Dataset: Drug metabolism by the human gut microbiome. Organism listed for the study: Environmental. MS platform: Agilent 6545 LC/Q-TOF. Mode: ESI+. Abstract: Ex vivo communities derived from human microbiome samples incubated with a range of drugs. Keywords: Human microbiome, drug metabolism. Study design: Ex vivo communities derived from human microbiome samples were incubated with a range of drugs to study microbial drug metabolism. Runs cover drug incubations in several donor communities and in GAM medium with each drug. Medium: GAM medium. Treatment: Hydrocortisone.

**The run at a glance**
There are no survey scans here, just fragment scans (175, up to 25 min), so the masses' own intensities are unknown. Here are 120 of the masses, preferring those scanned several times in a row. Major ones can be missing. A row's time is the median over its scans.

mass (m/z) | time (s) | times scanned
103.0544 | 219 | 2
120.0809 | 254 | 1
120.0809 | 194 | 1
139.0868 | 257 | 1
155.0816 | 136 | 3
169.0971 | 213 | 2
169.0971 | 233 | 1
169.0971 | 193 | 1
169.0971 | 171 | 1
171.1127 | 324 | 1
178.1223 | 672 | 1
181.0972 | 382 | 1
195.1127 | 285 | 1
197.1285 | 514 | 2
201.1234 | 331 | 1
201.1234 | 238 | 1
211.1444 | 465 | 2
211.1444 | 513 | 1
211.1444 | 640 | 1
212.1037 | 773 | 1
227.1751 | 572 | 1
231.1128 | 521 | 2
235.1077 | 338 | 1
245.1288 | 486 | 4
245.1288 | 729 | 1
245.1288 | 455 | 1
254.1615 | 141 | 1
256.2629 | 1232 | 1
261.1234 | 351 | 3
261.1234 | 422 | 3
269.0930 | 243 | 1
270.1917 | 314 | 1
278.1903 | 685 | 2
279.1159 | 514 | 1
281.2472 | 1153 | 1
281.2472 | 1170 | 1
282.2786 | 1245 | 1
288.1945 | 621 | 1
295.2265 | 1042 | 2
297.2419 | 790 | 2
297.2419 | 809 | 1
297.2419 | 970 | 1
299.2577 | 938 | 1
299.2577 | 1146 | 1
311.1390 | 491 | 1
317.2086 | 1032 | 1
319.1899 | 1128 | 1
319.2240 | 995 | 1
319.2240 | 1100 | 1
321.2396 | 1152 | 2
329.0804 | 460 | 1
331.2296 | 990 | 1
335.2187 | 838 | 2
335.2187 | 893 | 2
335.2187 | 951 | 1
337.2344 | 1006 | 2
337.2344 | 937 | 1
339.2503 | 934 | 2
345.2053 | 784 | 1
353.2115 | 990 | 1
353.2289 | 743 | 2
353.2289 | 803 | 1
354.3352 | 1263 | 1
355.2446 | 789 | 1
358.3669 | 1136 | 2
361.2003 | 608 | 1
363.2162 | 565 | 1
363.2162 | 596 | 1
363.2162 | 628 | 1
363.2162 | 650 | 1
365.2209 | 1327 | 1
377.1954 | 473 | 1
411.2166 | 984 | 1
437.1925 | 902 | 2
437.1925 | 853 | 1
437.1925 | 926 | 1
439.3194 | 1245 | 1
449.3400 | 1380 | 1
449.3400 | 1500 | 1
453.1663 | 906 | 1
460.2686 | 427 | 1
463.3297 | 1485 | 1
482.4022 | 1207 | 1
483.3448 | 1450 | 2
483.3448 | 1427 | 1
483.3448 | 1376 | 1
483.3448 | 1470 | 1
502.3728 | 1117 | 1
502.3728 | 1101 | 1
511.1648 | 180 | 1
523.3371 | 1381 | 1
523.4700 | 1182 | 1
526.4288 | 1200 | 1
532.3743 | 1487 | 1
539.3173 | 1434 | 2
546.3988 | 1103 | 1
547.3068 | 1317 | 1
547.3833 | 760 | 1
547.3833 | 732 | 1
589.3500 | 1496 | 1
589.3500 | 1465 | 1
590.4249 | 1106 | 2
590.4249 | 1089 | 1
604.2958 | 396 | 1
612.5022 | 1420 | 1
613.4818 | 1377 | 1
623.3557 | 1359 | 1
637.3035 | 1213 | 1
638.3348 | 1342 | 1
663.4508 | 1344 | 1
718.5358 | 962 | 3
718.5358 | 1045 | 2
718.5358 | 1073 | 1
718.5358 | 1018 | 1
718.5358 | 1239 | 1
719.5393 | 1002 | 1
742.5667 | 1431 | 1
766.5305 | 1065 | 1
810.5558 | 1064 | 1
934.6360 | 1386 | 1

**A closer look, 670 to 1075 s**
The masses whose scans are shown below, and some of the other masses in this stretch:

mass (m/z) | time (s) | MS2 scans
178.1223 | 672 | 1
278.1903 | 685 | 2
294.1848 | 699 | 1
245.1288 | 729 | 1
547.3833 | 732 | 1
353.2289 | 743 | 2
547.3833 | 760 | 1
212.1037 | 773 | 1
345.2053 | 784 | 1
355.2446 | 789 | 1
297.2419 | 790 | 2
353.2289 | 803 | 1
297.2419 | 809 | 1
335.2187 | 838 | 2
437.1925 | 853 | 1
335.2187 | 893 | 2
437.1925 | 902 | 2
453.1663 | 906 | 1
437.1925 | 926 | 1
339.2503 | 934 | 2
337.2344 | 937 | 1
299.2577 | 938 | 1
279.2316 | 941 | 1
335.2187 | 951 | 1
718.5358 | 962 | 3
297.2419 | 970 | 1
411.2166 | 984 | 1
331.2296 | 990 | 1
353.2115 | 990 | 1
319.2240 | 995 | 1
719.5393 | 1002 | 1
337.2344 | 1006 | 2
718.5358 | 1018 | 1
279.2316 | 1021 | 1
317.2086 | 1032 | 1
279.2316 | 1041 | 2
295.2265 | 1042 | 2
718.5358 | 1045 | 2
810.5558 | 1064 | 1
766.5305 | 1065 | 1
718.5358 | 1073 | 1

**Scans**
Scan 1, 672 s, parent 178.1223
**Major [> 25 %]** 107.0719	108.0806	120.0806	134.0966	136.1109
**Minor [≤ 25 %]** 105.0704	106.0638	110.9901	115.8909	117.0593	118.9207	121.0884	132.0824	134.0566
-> Ion C11H16NO+, likely [M+H]+ of C11H15NO; structure open. Estimated probability 0.99.
Assigned peaks:
105.0704: C8H9+
106.0638: C7H8N+
108.0806: C7H10N+
120.0806: C8H10N+
134.0966: C9H12N+
136.1109: C9H14N+

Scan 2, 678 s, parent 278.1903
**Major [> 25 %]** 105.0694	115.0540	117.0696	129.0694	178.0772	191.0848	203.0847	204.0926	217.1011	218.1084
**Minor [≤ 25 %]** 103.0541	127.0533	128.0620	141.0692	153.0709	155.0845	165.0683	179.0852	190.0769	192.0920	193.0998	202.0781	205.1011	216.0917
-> The ion is C20H24N+. Estimated probability 1.00. Likely class: Dibenzocycloheptenes.
Assigned peaks:
103.0541: C8H7+
105.0694: C8H9+
115.0540: C9H7+
117.0696: C9H9+
127.0533: C10H7+
129.0694: C10H9+
141.0692: C11H9+
153.0709: C12H9+
155.0845: C12H11+
165.0683: C13H9+
179.0852: C14H11+
191.0848: C15H11+
193.0998: C15H13+
205.1011: C16H13+

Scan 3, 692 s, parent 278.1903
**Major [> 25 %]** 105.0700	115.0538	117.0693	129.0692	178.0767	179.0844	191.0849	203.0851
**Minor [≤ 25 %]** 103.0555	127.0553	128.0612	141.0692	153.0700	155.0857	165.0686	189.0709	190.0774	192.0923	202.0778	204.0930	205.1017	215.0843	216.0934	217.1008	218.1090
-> The ion is C20H24N+. Estimated probability 1.00.
Assigned peaks:
103.0555: C8H7+
105.0700: C8H9+
115.0538: C9H7+
117.0693: C9H9+
127.0553: C10H7+
129.0692: C10H9+
141.0692: C11H9+
153.0700: C12H9+
155.0857: C12H11+
165.0686: C13H9+
179.0844: C14H11+
191.0849: C15H11+
205.1017: C16H13+

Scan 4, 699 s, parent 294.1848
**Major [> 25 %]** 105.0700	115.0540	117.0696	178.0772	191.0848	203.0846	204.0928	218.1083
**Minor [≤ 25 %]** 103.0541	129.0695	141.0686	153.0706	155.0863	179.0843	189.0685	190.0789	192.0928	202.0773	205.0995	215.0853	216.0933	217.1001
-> The ion is C20H24NO+. Estimated probability 1.00.
Assigned peaks:
103.0541: C8H7+
105.0700: C8H9+
115.0540: C9H7+
117.0696: C9H9+
129.0695: C10H9+
141.0686: C11H9+
153.0706: C12H9+
155.0863: C12H11+
179.0843: C14H11+
191.0848: C15H11+
205.0995: C16H13+
217.1001: C17H13+

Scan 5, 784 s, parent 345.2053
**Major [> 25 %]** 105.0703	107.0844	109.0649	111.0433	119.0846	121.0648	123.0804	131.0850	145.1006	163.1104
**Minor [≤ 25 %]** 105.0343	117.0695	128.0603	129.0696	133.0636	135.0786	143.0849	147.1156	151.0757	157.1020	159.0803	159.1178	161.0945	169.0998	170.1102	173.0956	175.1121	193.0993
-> Ion C21H29O4+, likely [M+H]+ of C21H28O4; structure open. Estimated probability 0.99. Likely class: Steroids and steroid derivatives.
Assigned peaks:
105.0343: C7H5O+
105.0703: C8H9+
107.0844: C8H11+
109.0649: C7H9O+
111.0433: C6H7O2+
117.0695: C9H9+
119.0846: C9H11+
121.0648: C8H9O+
123.0804: C8H11O+
129.0696: C10H9+
131.0850: C10H11+
133.0636: C9H9O+
135.0786: C9H11O+
143.0849: C11H11+
145.1006: C11H13+
147.1156: C11H15+
151.0757: C9H11O2+
157.1020: C12H13+
159.0803: C11H11O+
159.1178: C12H15+
161.0945: C11H13O+
163.1104: C11H15O+
169.0998: C13H13+
173.0956: C12H13O+
175.1121: C12H15O+

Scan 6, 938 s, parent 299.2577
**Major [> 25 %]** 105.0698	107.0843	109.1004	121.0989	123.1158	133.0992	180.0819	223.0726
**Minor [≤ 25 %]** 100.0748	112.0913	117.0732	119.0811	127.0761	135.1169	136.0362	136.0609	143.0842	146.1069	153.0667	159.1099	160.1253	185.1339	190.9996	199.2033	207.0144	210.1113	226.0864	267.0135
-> Ion C18H35O3+, likely [M+H]+ of C18H34O3; structure open. Estimated probability 0.74.
Assigned peaks:
105.0698: C8H9+
107.0843: C8H11+
109.1004: C8H13+
123.1158: C9H15+
127.0761: C7H11O2+
133.0992: C10H13+
135.1169: C10H15+
199.2033: C13H27O+

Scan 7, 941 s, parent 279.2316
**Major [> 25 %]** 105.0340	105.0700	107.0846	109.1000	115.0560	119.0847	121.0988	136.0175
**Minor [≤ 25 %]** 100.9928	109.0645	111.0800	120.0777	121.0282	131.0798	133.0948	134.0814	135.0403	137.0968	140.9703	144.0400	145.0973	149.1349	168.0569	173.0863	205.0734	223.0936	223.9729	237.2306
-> Ion formula probably C18H31O2+. Estimated probability 0.84.
Assigned peaks:
105.0340: C7H5O+
105.0700: C8H9+
107.0846: C8H11+
109.0645: C7H9O+
109.1000: C8H13+
111.0800: C7H11O+
119.0847: C9H11+
137.0968: C9H13O+

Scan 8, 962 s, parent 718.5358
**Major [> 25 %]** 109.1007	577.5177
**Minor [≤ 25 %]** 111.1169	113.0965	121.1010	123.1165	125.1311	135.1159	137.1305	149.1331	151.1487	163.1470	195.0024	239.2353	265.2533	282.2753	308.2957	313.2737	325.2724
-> phosphatidylethanolamine; PE 34:1; C39H76NO8P; [M+H]+.
Assigned peaks:
109.1007: C8H13+
111.1169: C8H15+
113.0965: C7H13O+
121.1010: C9H13+
123.1165: C9H15+
125.1311: C9H17+
135.1159: C10H15+
137.1305: C10H17+
149.1331: C11H17+
151.1487: C11H19+
163.1470: C12H19+
239.2353: C16H31O+
265.2533: C18H33O+
308.2957: C20H38NO+
313.2737: C19H37O3+
325.2724: C20H37O3+
577.5177: C37H69O4+

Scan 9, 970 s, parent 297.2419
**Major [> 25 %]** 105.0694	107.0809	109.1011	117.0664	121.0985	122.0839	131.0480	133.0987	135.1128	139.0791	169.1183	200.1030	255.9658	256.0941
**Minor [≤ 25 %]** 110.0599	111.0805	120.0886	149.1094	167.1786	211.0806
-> The ion is C18H33O3+. A better scan would help confirm this. Some main peaks are unassigned, so the spectrum may be mixed.

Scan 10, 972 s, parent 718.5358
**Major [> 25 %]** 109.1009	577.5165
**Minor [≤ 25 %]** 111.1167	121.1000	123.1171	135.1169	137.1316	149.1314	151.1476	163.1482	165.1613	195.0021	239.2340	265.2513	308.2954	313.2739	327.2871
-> Fragments are those of a phosphatidylethanolamine. Mass fits PE 34:1, C39H76NO8P, as [M+H]+. Only the total of carbons and double bonds is known.
Assigned peaks:
109.1009: C8H13+
111.1167: C8H15+
121.1000: C9H13+
123.1171: C9H15+
135.1169: C10H15+
137.1316: C10H17+
149.1314: C11H17+
151.1476: C11H19+
163.1482: C12H19+
239.2340: C16H31O+
265.2513: C18H33O+
308.2954: C20H38NO+
313.2739: C19H37O3+
327.2871: C20H39O3+
577.5165: C37H69O4+

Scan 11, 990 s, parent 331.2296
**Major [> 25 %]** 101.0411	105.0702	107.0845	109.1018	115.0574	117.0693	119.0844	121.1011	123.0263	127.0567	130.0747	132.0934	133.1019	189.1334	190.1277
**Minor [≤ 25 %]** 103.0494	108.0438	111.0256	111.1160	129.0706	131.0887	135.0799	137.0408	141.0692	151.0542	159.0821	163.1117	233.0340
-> Ion formula probably C21H31O3+. Estimated probability 0.66.
Assigned peaks:
105.0702: C8H9+
107.0845: C8H11+
109.1018: C8H13+
111.1160: C8H15+
117.0693: C9H9+
119.0844: C9H11+
121.1011: C9H13+
129.0706: C10H9+
133.1019: C10H13+
135.0799: C9H11O+
141.0692: C11H9+
151.0542: C12H7+
163.1117: C11H15O+

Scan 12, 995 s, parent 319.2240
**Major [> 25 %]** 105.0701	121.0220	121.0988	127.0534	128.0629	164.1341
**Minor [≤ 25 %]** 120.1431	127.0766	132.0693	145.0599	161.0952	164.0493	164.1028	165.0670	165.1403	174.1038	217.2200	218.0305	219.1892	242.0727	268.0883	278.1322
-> Ion formula probably C18H32NaO3+. Another ion of the same compound would help confirm this.

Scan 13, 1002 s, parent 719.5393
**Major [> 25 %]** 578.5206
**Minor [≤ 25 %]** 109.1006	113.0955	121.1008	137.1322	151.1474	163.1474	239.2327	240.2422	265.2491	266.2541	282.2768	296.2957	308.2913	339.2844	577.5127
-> Likely the lipid PE 34:1 (C39H76NO8P, [M+H]+). What was isolated is the M+1 isotope of that ion. Estimated probability 0.77.

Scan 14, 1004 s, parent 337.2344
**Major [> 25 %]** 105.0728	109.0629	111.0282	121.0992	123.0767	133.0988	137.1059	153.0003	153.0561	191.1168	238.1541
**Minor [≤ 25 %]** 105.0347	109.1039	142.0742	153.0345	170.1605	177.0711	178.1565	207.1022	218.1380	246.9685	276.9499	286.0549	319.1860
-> Ion formula probably C20H33O4+. This spectrum alone may not be enough to confirm it. Some main peaks are unassigned, so the spectrum may be mixed.

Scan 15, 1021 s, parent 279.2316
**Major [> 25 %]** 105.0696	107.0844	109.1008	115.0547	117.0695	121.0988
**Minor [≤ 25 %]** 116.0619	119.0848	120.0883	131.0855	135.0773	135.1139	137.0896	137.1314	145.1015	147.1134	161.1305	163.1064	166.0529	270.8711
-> The ion is C18H31O2+. Estimated probability 1.00.
Assigned peaks:
105.0696: C8H9+
107.0844: C8H11+
109.1008: C8H13+
115.0547: C9H7+
117.0695: C9H9+
119.0848: C9H11+
131.0855: C10H11+
137.1314: C10H17+
145.1015: C11H13+
161.1305: C12H17+

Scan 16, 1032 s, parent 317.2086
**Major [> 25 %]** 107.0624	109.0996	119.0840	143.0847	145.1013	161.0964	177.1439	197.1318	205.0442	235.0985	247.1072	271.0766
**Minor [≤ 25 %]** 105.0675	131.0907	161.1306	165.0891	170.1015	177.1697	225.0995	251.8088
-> Ion C18H30NaO3+, likely [M+Na]+ of C18H30O3; structure open. Another ion of the same compound would help confirm this. Estimated probability 0.92.
Assigned peaks:
143.0847: C11H11+
145.1013: C11H13+
161.0964: C11H13O+

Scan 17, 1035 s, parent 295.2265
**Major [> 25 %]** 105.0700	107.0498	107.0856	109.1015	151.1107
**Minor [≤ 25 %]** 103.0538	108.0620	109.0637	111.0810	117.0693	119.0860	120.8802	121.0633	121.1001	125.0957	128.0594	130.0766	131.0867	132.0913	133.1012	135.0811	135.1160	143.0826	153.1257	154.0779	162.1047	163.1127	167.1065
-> Ion C18H31O3+, likely [M+H]+ of C18H30O3; structure open. Estimated probability 0.95.
Assigned peaks:
103.0538: C8H7+
105.0700: C8H9+
107.0498: C7H7O+
107.0856: C8H11+
109.0637: C7H9O+
109.1015: C8H13+
111.0810: C7H11O+
117.0693: C9H9+
119.0860: C9H11+
121.0633: C8H9O+
121.1001: C9H13+
125.0957: C8H13O+
131.0867: C10H11+
133.1012: C10H13+
135.0811: C9H11O+
135.1160: C10H15+
151.1107: C10H15O+
153.1257: C10H17O+
163.1127: C11H15O+
167.1065: C10H15O2+

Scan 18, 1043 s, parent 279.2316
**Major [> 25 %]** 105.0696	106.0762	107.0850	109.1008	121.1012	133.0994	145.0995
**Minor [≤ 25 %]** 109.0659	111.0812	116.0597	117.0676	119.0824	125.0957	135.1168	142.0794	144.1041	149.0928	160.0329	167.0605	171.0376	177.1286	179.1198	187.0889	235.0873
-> The ion is C18H31O2+. Estimated probability 1.00.
Assigned peaks:
105.0696: C8H9+
107.0850: C8H11+
109.0659: C7H9O+
109.1008: C8H13+
111.0812: C7H11O+
121.1012: C9H13+
125.0957: C8H13O+
133.0994: C10H13+
135.1168: C10H15+
145.0995: C11H13+
177.1286: C12H17O+

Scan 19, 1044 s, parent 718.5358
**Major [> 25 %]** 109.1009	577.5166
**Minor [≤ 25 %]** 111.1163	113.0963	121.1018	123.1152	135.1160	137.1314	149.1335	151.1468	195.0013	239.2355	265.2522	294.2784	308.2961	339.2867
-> Fragments are those of a phosphatidylethanolamine. Mass fits PE 34:1, C39H76NO8P, as [M+H]+. Only the total of carbons and double bonds is known.
Assigned peaks:
109.1009: C8H13+
111.1163: C8H15+
113.0963: C7H13O+
121.1018: C9H13+
123.1152: C9H15+
135.1160: C10H15+
137.1314: C10H17+
149.1335: C11H17+
151.1468: C11H19+
239.2355: C16H31O+
265.2522: C18H33O+
294.2784: C19H36NO+
308.2961: C20H38NO+
339.2867: C21H39O3+
577.5166: C37H69O4+

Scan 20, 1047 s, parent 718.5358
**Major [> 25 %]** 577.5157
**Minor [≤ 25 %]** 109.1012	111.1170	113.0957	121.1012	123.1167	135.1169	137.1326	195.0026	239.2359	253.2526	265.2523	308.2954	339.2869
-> PE 34:1, C39H76NO8P, [M+H]+; phosphatidylethanolamine by its class-specific fragments. Only the total of carbons and double bonds is known.
Assigned peaks:
109.1012: C8H13+
111.1170: C8H15+
113.0957: C7H13O+
121.1012: C9H13+
123.1167: C9H15+
135.1169: C10H15+
137.1326: C10H17+
239.2359: C16H31O+
253.2526: C17H33O+
265.2523: C18H33O+
308.2954: C20H38NO+
339.2869: C21H39O3+
577.5157: C37H69O4+

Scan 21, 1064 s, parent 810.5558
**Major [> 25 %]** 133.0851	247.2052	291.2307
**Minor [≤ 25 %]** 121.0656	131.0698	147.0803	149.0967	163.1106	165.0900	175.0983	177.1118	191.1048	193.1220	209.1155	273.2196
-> Tentatively CCCCCCCCCc1ccc(OCCOCCOCCOCCOCCOCCOCCOCCOCCOCCOCCOCCOCCO)cc1 or a related isomer (C41H76O14, [M+NH4]+). Estimated probability 0.52. Likely class: Phenol ethers.
Candidates for C41H76O14 [M+NH4]+, with the chance of each:
CCCCCCCCCc1ccc(OCCOCCOCCOCCOCCOCCOCCOCCOCCOCCOCCOCCOCCO)cc1 0.38
CCC(C)CCC(CC)c1ccc(OCCOCCOCCOCCOCCOCCOCCOCCOCCOCCOCCOCCOCCO)cc1 0.06
CCCCCCC(C)(C)c1ccc(OCCOCCOCCOCCOCCOCCOCCOCCOCCOCCOCCOCCOCCO)cc1 0.05
CCCCCC(C)(CC)c1ccc(OCCOCCOCCOCCOCCOCCOCCOCCOCCOCCOCCOCCOCCO)cc1 0.04
other 0.47
Assigned peaks:
121.0656: C8H9O+
131.0698: C6H11O3+
133.0851: C6H13O3+
147.0803: C10H11O+
149.0967: C10H13O+
163.1106: C11H15O+
165.0900: C10H13O2+
177.1118: C8H17O4+
191.1048: C12H15O2+
193.1220: C12H17O2+
209.1155: C12H17O3+
247.2052: C17H27O+
273.2196: C19H29O+
291.2307: C19H31O2+

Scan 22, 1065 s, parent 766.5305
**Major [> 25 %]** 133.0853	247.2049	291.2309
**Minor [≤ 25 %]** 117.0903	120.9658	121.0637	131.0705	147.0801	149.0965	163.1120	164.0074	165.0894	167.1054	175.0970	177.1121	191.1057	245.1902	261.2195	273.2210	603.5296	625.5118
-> Tentatively CCCCCCCCCc1ccc(OCCOCCOCCOCCOCCOCCOCCOCCOCCOCCOCCOCCO)cc1 or a related isomer (C39H72O13, [M+NH4]+). Estimated probability 0.52.
Candidates for C39H72O13 [M+NH4]+, with the chance of each:
CCCCCCCCCc1ccc(OCCOCCOCCOCCOCCOCCOCCOCCOCCOCCOCCOCCO)cc1 0.36
CCC(C)CCC(CC)c1ccc(OCCOCCOCCOCCOCCOCCOCCOCCOCCOCCOCCOCCO)cc1 0.04
CCCCCCC(C)(C)c1ccc(OCCOCCOCCOCCOCCOCCOCCOCCOCCOCCOCCOCCO)cc1 0.03
other 0.57
Assigned peaks:
117.0903: C6H13O2+
121.0637: C8H9O+
131.0705: C6H11O3+
133.0853: C6H13O3+
147.0801: C10H11O+
149.0965: C10H13O+
163.1120: C11H15O+
165.0894: C10H13O2+
167.1054: C10H15O2+
175.0970: C8H15O4+
177.1121: C8H17O4+
191.1057: C12H15O2+
245.1902: C17H25O+
247.2049: C17H27O+
261.2195: C18H29O+
273.2210: C19H29O+
291.2309: C19H31O2+

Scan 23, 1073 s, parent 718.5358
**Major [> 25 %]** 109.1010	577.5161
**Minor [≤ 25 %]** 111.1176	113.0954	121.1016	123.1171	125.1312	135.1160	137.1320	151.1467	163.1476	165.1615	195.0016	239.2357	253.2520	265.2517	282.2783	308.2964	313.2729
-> Level 3: PE 34:1 | C39H76NO8P | [M+H]+. Sum composition; the individual chains are not resolved.
Assigned peaks:
109.1010: C8H13+
111.1176: C8H15+
113.0954: C7H13O+
121.1016: C9H13+
123.1171: C9H15+
125.1312: C9H17+
135.1160: C10H15+
137.1320: C10H17+
151.1467: C11H19+
163.1476: C12H19+
239.2357: C16H31O+
253.2520: C17H33O+
265.2517: C18H33O+
282.2783: C18H36NO+
308.2964: C20H38NO+
313.2729: C19H37O3+
577.5161: C37H69O4+

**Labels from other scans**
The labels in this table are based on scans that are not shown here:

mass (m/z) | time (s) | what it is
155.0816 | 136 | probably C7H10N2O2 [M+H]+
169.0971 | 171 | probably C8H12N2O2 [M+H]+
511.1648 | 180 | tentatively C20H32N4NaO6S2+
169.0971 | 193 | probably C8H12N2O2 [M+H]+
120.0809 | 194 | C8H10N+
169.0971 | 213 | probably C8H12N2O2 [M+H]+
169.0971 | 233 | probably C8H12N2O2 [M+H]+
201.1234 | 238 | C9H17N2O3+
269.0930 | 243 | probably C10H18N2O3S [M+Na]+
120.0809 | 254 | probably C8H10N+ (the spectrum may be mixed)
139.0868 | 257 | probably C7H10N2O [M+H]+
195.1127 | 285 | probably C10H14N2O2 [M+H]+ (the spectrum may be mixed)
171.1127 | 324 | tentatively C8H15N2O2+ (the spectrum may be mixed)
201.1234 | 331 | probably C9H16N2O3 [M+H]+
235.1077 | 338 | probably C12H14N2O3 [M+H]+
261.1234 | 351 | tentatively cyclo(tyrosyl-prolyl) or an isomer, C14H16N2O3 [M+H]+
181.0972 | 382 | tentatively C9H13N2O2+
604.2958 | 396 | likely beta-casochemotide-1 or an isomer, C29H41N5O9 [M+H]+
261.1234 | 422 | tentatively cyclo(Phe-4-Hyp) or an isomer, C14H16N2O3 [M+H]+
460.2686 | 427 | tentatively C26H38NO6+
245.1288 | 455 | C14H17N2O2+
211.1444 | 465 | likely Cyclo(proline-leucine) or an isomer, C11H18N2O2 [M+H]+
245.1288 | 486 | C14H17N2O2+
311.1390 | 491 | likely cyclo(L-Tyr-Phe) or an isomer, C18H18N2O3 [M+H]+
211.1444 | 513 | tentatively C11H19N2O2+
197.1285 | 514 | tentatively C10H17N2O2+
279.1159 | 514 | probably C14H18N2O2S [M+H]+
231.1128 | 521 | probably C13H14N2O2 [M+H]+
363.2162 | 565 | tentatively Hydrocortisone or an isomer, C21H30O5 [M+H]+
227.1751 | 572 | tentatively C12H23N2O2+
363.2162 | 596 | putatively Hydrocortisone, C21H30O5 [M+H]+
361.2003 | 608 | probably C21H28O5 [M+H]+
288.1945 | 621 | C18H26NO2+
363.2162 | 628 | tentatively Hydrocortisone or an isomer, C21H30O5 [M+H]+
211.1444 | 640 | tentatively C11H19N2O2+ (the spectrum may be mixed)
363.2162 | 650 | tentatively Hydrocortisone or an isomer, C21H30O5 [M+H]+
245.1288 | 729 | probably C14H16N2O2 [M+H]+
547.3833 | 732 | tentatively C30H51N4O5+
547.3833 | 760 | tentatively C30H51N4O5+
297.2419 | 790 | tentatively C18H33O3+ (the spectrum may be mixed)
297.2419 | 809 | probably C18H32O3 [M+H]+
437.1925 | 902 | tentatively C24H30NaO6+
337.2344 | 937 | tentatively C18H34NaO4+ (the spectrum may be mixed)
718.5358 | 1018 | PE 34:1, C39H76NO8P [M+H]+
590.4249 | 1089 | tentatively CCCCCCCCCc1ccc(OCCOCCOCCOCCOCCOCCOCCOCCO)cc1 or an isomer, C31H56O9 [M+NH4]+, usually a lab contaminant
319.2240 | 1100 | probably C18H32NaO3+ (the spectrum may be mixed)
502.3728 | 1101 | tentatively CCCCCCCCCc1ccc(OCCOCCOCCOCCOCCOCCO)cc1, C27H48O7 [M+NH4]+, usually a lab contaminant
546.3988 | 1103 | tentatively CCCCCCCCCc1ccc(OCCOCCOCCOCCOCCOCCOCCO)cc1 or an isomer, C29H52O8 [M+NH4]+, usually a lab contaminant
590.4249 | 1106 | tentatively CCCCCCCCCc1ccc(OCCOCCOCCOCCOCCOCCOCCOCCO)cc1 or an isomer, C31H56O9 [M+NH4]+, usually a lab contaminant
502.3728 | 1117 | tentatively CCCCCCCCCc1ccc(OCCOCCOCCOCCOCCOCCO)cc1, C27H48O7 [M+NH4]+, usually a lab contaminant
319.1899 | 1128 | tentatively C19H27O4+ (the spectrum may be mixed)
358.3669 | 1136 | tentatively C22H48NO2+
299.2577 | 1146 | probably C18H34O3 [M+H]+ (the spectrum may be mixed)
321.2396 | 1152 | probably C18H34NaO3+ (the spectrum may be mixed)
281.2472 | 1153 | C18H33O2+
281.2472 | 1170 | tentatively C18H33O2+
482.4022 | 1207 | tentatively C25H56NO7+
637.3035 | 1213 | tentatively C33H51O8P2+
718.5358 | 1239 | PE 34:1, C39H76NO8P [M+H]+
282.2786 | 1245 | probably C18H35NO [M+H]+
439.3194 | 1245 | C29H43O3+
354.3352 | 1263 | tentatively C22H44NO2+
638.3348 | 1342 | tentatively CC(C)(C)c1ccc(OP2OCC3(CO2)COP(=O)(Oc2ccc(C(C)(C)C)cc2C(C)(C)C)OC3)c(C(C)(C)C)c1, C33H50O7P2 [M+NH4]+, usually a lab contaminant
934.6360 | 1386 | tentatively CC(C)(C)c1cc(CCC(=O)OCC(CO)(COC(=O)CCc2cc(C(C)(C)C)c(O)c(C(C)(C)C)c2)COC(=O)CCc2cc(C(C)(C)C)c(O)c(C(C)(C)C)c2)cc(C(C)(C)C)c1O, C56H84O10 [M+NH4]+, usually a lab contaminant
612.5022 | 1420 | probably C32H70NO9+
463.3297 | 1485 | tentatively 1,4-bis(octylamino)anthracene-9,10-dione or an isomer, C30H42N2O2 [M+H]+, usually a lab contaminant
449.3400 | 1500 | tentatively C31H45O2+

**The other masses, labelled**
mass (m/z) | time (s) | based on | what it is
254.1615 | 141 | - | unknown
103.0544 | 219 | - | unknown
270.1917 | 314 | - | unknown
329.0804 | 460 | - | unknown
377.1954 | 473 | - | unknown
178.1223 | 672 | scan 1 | probably C11H15NO [M+H]+
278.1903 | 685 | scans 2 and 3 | C20H24N+
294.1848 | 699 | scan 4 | C20H24NO+
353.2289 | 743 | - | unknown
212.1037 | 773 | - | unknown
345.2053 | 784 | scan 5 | probably C21H28O4 [M+H]+
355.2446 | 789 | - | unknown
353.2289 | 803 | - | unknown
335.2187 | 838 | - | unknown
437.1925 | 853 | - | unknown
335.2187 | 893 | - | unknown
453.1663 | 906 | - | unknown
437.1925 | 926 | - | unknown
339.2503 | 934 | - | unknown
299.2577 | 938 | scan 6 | probably C18H34O3 [M+H]+
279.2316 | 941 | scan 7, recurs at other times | tentatively C18H31O2+ (perhaps background, or a peak's tail)
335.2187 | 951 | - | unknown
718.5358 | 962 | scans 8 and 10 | PE 34:1, C39H76NO8P [M+H]+
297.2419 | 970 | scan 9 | probably C18H33O3+ (the spectrum may be mixed)
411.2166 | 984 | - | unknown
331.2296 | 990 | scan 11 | tentatively C21H31O3+
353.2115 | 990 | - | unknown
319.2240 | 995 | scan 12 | tentatively C18H32NaO3+
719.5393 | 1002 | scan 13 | perhaps an isotope peak of C39H77NO8P+
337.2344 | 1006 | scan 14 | tentatively C20H33O4+ (the spectrum may be mixed)
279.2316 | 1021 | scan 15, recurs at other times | C18H31O2+ (perhaps background, or a peak's tail)
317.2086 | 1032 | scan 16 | probably C18H30O3 [M+Na]+
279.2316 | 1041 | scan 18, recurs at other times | C18H31O2+ (perhaps background, or a peak's tail)
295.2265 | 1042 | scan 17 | probably C18H30O3 [M+H]+
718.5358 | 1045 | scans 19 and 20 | PE 34:1, C39H76NO8P [M+H]+
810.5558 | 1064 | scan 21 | tentatively CCCCCCCCCc1ccc(OCCOCCOCCOCCOCCOCCOCCOCCOCCOCCOCCOCCOCCO)cc1 or an isomer, C41H76O14 [M+NH4]+, usually a lab contaminant
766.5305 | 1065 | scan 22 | tentatively CCCCCCCCCc1ccc(OCCOCCOCCOCCOCCOCCOCCOCCOCCOCCOCCOCCO)cc1 or an isomer, C39H72O13 [M+NH4]+, usually a lab contaminant
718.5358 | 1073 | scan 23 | PE 34:1, C39H76NO8P [M+H]+
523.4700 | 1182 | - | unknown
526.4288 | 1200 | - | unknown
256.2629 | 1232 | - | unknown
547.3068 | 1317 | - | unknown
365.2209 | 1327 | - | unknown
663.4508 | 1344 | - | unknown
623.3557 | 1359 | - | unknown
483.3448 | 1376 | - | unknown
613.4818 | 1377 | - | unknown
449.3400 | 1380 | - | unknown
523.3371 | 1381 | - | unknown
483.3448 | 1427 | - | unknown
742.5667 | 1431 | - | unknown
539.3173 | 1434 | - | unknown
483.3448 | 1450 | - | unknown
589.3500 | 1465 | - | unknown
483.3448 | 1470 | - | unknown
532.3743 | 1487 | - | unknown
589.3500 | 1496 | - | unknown